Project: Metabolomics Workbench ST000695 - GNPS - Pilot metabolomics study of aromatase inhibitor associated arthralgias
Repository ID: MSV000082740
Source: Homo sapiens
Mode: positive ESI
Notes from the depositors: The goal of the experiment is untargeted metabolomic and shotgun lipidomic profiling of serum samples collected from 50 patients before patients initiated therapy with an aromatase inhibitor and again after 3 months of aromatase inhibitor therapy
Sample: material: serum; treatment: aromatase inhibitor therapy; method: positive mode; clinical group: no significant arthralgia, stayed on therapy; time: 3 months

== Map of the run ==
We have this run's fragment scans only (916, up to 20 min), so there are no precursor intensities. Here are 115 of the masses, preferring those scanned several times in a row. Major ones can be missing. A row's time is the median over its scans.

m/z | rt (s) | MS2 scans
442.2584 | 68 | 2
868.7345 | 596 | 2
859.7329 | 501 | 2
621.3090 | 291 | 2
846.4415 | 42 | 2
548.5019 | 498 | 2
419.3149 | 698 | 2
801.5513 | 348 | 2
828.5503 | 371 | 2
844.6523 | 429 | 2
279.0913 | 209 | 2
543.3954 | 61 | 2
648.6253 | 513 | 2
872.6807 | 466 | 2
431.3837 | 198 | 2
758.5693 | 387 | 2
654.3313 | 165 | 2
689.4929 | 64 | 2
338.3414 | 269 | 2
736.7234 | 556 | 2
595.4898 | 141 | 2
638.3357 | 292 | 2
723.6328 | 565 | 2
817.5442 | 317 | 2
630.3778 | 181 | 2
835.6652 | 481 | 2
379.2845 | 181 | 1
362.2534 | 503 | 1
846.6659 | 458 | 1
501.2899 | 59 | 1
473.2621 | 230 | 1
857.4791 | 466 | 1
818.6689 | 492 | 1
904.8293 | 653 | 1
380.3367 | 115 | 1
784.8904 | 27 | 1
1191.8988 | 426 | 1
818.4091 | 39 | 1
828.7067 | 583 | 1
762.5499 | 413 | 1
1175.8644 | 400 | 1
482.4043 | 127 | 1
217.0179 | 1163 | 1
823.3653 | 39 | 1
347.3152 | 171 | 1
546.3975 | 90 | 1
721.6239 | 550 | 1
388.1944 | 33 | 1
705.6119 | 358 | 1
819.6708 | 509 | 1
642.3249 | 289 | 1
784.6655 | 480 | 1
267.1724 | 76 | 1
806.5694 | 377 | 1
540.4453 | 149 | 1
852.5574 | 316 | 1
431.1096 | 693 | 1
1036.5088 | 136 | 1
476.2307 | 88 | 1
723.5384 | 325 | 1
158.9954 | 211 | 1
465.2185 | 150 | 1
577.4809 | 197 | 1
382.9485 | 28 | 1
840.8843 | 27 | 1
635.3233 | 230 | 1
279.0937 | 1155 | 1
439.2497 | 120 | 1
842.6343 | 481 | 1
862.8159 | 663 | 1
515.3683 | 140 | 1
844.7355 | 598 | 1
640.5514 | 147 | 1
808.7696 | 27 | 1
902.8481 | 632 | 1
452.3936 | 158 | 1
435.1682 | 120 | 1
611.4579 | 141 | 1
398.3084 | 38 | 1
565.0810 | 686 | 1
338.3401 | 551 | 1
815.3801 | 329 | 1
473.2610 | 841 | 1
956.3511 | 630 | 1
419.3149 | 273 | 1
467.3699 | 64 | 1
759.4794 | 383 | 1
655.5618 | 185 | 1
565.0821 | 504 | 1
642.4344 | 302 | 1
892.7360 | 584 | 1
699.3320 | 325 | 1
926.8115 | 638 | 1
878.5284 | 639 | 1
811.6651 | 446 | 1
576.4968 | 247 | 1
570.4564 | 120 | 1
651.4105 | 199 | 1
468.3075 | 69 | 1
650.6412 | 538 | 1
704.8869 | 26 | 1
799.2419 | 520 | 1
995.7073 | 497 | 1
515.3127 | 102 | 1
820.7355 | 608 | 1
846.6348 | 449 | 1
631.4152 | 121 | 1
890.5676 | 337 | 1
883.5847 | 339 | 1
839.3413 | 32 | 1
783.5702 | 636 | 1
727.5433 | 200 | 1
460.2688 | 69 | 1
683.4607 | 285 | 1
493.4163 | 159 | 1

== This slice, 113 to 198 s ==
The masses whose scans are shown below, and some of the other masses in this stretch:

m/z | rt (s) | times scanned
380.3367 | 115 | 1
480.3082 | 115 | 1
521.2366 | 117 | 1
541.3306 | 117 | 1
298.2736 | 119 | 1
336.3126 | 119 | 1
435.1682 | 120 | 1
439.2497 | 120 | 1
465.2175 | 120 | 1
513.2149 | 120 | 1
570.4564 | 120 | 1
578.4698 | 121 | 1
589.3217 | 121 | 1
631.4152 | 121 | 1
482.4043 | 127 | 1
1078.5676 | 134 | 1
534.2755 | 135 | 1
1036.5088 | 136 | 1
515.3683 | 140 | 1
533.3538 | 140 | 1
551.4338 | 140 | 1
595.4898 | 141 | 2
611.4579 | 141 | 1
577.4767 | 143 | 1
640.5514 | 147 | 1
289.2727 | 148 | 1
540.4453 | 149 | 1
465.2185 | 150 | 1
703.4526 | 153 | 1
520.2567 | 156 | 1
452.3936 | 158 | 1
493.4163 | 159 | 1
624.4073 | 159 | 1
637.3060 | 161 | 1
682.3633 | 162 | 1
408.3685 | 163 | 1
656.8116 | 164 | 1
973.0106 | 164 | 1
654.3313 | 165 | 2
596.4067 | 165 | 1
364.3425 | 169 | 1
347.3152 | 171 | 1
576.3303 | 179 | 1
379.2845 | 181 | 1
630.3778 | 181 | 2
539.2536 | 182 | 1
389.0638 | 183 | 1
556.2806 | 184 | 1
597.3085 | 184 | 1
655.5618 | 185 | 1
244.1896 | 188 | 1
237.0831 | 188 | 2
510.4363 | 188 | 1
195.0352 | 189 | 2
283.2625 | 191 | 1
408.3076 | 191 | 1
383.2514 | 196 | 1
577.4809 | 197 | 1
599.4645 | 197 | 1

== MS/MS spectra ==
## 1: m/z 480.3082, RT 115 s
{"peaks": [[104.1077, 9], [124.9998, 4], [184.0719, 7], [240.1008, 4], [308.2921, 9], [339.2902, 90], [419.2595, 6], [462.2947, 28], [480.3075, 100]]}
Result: Ion formula C23H47NO7P+; adduct and structure open. Confidence 1.00. Class: Glycerophospholipids.
Peak formulas, by exact mass: 104.1077 C5H14NO+; 124.9998 C2H6O4P+; 184.0719 C5H15NO4P+; 339.2902 C21H39O3+; 419.2595 C21H40O6P+ (loss of C2H7NO); 462.2947 C23H45NO6P+ (loss of H2O); 480.3075 C23H47NO7P+ (precursor)

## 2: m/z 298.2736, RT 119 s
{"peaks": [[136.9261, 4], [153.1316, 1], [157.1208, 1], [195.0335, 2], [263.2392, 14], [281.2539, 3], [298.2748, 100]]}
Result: Ion formula C18H36NO2+; adduct and structure open. Confidence 1.00.
Peak formulas, by exact mass: 263.2392 C18H31O+ (loss of H2O + NH3); 298.2748 C18H36NO2+ (precursor)

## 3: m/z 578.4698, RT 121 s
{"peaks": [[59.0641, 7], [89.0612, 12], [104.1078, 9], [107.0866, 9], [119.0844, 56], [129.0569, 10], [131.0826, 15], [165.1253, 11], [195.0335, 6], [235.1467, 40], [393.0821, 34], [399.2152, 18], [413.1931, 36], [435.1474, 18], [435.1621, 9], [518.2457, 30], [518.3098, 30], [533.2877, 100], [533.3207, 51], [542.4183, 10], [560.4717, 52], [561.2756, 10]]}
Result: By mass alone: 107.0866 C8H11+, 104.1078 C5H14NO+, 89.0612 C4H9O2+.

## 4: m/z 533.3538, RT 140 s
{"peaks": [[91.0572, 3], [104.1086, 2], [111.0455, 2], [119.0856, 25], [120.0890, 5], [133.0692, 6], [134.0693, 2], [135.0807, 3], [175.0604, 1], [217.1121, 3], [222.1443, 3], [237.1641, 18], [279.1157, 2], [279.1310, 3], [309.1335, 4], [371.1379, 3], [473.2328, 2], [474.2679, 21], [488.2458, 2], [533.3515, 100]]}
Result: By mass alone: 111.0455 C6H7O2+, 104.1086 C5H14NO+.

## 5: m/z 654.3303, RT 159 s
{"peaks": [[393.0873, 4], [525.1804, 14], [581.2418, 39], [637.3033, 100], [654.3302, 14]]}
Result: Tentatively CC(C)(C)c1ccc(OP2(=O)OCC3(CO2)COP(=O)(Oc2ccc(C(C)(C)C)cc2C(C)(C)C)OC3)c(C(C)(C)C)c1 (C33H50O8P2, [M+NH4]+). Confidence 0.63.
Peak formulas, by exact mass: 393.0873 C15H23O8P2+; 525.1804 C25H35O8P2+; 581.2418 C29H43O8P2+ (loss of C4H11N); 637.3033 C33H51O8P2+ (loss of NH3); 654.3302 C33H54NO8P2+ (precursor)
Structure candidates for C33H50O8P2 [M+NH4]+, most likely first: CC(C)(C)c1ccc(OP2(=O)OCC3(CO2)COP(=O)(Oc2ccc(C(C)(C)C)cc2C(C)(C)C)OC3)c(C(C)(C)C)c1, p=0.63; something else, p=0.37

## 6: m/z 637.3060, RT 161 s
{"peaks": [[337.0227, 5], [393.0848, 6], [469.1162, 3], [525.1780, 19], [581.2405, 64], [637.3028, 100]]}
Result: Comes out with scan 5, and the two masses fit one molecule, C33H50O8P2, as [M+NH4]+ there and [M+H]+ here. That would make the ion C33H51O8P2+.
Peak formulas, by exact mass: 393.0848 C15H23O8P2+; 469.1162 C21H27O8P2+; 525.1780 C25H35O8P2+; 581.2405 C29H43O8P2+ (loss of C4H8); 637.3028 C33H51O8P2+ (precursor)

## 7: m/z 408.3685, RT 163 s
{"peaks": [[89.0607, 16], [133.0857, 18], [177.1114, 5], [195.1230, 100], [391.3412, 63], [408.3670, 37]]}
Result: Tentatively 2-[2-[2-(2-tetradecoxyethoxy)ethoxy]ethoxy]ethanol, CCCCCCCCCCCCCCOCCOCCOCCOCCO or a related isomer (C22H46O5, [M+NH4]+). Confidence 0.51.
Peak formulas, by exact mass: 195.1230 C8H19O5+; 391.3412 C22H47O5+ (loss of NH3); 408.3670 C22H50NO5+ (precursor)

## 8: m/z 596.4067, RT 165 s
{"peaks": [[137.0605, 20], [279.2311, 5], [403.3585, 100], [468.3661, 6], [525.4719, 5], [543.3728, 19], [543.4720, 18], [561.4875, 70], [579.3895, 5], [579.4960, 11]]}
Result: C33H58NO8+; most likely C33H54O8 as [M+NH4]+. No structure assigned. Confidence 0.97.
Peak formulas, by exact mass: 137.0605 C8H9O2+; 279.2311 C18H31O2+; 403.3585 C27H47O2+; 468.3661 C27H50NO5+; 543.3728 C33H51O6+ (loss of 2 H2O + NH3); 579.3895 C33H55O8+ (loss of NH3)

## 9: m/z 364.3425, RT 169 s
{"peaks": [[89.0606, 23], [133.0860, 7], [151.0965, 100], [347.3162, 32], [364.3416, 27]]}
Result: Likely 2-[2-(2-tetradecoxyethoxy)ethoxy]ethanol, CCCCCCCCCCCCCCOCCOCCOCCO or a close isomer (C20H42O4, [M+NH4]+). Confidence 0.72.
Peak formulas, by exact mass: 151.0965 C6H15O4+; 347.3162 C20H43O4+ (loss of NH3); 364.3416 C20H46NO4+ (precursor)

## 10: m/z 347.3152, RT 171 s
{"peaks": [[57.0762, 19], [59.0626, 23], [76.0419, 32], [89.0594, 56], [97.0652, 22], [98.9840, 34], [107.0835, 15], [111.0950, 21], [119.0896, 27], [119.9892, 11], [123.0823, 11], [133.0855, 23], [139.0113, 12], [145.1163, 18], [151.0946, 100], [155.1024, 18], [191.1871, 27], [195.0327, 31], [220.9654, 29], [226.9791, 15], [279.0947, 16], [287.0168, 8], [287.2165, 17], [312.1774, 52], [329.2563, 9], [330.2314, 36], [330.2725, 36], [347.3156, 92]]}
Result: Elutes with scan 9, and the two masses fit one molecule, C20H42O4, as [M+NH4]+ there and [M+H]+ here. So this ion is probably C20H43O4+.

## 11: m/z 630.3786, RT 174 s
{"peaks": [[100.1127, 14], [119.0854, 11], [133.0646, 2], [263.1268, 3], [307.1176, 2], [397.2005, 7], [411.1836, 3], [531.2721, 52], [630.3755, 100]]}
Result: By mass alone: 100.1127 C6H14N+. Tentative formulas, best first: C39H52NO6+, score 0.08.

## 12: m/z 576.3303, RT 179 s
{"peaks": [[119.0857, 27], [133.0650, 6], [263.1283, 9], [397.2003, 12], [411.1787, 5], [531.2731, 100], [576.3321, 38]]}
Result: Mass differences fit C2H7N to 531.2731. By mass alone: 119.0857 C9H11+. Tentative formulas, best first: C35H46NO6+, score 0.16.

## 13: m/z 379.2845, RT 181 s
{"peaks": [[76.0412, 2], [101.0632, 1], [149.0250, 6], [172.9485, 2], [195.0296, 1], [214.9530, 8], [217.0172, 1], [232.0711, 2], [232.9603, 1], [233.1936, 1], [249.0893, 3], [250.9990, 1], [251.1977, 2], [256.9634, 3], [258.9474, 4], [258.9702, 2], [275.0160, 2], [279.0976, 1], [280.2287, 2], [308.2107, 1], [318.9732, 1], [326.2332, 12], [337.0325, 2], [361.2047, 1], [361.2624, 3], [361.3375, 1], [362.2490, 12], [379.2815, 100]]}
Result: Ion formula C21H40NaO4+; adduct and structure open. Another ion of the same compound would help confirm this.

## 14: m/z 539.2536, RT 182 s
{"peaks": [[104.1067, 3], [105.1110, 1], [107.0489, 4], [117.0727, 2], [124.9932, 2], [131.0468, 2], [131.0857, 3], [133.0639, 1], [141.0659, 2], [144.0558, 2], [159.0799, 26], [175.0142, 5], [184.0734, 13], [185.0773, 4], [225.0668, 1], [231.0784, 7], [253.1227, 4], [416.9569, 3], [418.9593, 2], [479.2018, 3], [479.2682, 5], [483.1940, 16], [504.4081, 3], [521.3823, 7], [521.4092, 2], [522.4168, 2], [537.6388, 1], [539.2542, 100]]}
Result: Mass differences fit C4H8 to 483.1940. By mass alone: 131.0857 C10H11+, 104.1067 C5H14NO+.

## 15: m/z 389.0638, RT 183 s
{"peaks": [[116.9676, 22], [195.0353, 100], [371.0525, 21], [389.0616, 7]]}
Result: Possibly a dimer of the ion at 195.0353. Tentative formulas, best first: C20H16Cl2FN2O+, score 0.95. Top candidate: [M+H]+ of C20H15Cl2FN2O. Assuming C20H16Cl2FN2O+: assigned ions: 371.0525 C20H14Cl2FN2+, 116.9676 C2H4Cl2F+.

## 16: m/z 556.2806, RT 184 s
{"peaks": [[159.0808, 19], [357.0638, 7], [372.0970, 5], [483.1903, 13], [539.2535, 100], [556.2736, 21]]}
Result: Mass differences fit NH3 to 539.2535.

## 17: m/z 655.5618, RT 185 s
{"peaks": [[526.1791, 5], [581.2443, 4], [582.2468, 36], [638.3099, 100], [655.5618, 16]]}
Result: Best ion formula, uncertain: C38H75N2O6+. Another ion of the same compound would help confirm this. Much of the strong signal is not assigned to this ion.

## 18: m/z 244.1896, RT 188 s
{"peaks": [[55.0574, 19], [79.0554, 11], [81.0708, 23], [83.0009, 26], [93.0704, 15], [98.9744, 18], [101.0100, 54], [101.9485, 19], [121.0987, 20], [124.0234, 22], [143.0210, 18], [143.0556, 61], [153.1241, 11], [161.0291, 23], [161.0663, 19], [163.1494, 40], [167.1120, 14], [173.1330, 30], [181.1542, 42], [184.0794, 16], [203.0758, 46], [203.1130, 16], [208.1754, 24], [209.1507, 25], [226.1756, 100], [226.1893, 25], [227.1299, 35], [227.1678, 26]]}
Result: Best ion formula, uncertain: C13H26NO3+. Much of the strong signal is not assigned to this ion.

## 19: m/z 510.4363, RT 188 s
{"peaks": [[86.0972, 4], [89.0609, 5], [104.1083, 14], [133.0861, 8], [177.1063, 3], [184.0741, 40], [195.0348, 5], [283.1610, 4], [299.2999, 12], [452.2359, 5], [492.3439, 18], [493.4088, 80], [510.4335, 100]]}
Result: By mass alone: 104.1083 C5H14NO+, 89.0609 C4H9O2+.

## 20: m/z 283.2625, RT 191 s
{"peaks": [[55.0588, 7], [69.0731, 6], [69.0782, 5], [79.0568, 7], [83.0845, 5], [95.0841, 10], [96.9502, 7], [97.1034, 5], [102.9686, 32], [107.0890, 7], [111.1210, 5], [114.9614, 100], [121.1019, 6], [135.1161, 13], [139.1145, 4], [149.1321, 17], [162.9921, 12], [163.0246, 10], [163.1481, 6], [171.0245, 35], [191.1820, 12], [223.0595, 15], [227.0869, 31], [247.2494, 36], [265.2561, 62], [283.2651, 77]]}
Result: Ion formula C18H35O2+; adduct and structure open.

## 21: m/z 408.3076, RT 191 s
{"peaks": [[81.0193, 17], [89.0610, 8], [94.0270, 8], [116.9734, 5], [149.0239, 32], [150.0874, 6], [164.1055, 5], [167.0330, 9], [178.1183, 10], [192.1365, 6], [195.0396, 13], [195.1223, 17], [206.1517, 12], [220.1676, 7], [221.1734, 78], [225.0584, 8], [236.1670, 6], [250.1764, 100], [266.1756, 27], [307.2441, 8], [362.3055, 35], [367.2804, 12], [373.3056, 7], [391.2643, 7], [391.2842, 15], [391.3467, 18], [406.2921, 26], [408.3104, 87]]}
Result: Ion formula C24H42NO4+; adduct and structure open. Confidence 0.93. Class: Benzene and substituted derivatives. This scan alone may not settle the call.
Peak formulas, by exact mass: 149.0239 C8H5O3+; 167.0330 C8H7O4+; 221.1734 C11H25O4+; 236.1670 C14H22NO2+; 266.1756 C15H24NO3+; 307.2441 C23H31+; 362.3055 C23H40NO2+ (loss of CH2O2); 391.2842 C24H39O4+ (loss of NH3); 408.3104 C24H42NO4+ (precursor)

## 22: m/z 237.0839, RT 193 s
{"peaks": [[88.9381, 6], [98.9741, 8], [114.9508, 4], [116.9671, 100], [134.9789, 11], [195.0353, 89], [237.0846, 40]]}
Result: Reads as inorganic or metal-containing ion. Confidence 0.93.

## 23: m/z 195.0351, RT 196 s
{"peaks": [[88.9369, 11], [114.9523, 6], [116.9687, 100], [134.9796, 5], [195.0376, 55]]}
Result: Reads as inorganic or metal-containing ion. Confidence 0.80.

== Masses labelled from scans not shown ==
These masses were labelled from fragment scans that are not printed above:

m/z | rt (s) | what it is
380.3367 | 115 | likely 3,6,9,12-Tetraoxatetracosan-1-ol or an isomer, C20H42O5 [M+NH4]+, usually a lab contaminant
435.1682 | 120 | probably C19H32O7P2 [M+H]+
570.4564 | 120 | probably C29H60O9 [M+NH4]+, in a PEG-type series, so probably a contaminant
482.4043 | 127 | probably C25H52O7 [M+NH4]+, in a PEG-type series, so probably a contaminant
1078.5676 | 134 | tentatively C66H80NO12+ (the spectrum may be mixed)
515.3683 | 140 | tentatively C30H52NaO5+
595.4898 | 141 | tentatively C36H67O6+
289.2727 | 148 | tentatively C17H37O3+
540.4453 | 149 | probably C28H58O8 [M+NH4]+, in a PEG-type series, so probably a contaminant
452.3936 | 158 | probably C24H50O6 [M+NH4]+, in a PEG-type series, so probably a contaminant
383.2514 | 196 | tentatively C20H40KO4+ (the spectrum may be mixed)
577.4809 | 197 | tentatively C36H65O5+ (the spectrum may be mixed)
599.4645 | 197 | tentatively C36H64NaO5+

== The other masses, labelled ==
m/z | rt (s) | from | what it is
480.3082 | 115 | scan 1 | C23H47NO7P+
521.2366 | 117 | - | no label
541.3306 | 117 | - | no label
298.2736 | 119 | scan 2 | C18H36NO2+
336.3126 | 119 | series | likely an ethoxylated polymer, in a series 44.026 Da apart in neutral mass
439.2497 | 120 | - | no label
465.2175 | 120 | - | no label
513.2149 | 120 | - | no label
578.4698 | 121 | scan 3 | no label
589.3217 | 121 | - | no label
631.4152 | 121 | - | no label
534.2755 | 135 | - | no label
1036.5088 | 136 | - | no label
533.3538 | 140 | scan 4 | no label
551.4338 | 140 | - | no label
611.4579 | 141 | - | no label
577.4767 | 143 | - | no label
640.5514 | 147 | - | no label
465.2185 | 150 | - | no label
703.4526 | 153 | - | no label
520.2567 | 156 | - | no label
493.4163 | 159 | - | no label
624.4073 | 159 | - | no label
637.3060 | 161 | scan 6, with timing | probably [M+H]+ of the molecule that gives 654.3313 (C33H50O8P2), usually a lab contaminant
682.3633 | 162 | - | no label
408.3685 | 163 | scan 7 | tentatively 2-[2-[2-(2-tetradecoxyethoxy)ethoxy]ethoxy]ethanol or an isomer, C22H46O5 [M+NH4]+, usually a lab contaminant
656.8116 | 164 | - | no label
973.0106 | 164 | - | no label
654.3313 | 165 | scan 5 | tentatively CC(C)(C)c1ccc(OP2(=O)OCC3(CO2)COP(=O)(Oc2ccc(C(C)(C)C)cc2C(C)(C)C)OC3)c(C(C)(C)C)c1, C33H50O8P2 [M+NH4]+, usually a lab contaminant
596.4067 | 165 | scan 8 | probably C33H54O8 [M+NH4]+
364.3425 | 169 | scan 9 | likely 2-[2-(2-tetradecoxyethoxy)ethoxy]ethanol or an isomer, C20H42O4 [M+NH4]+, usually a lab contaminant
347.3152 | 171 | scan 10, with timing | probably [M+H]+ of the molecule that gives 364.3425 (likely 2-[2-(2-tetradecoxyethoxy)ethoxy]ethanol or an isomer), usually a lab contaminant
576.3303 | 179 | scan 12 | no label
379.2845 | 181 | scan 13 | probably C21H40NaO4+
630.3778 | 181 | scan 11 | no label
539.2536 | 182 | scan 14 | no label
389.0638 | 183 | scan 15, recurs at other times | no label (perhaps background, or a peak's tail)
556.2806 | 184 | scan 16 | no label
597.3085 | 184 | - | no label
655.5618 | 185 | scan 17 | tentatively C38H75N2O6+ (the spectrum may be mixed)
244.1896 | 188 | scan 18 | tentatively C13H26NO3+ (the spectrum may be mixed)
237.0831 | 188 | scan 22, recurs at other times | probably an inorganic or metal-containing ion (perhaps background, or a peak's tail)
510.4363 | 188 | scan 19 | no label
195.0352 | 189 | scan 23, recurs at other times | probably an inorganic or metal-containing ion (perhaps background, or a peak's tail)
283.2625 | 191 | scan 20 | probably C18H35O2+
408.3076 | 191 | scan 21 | probably C24H42NO4+

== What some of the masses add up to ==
- At 165 s, 2 masses probably come from one molecule, tentatively CC(C)(C)c1ccc(OP2(=O)OCC3(CO2)COP(=O)(Oc2ccc(C(C)(C)C)cc2C(C)(C)C)OC3)c(C(C)(C)C)c1 (C33H50O8P2), usually a lab contaminant: 654.3313 [M+NH4]+ and 637.3060 [M+H]+.
- At 169 s, 2 masses probably come from one molecule, likely 2-[2-(2-tetradecoxyethoxy)ethoxy]ethanol or an isomer (C20H42O4), usually a lab contaminant: 364.3425 [M+NH4]+ and 347.3152 [M+H]+.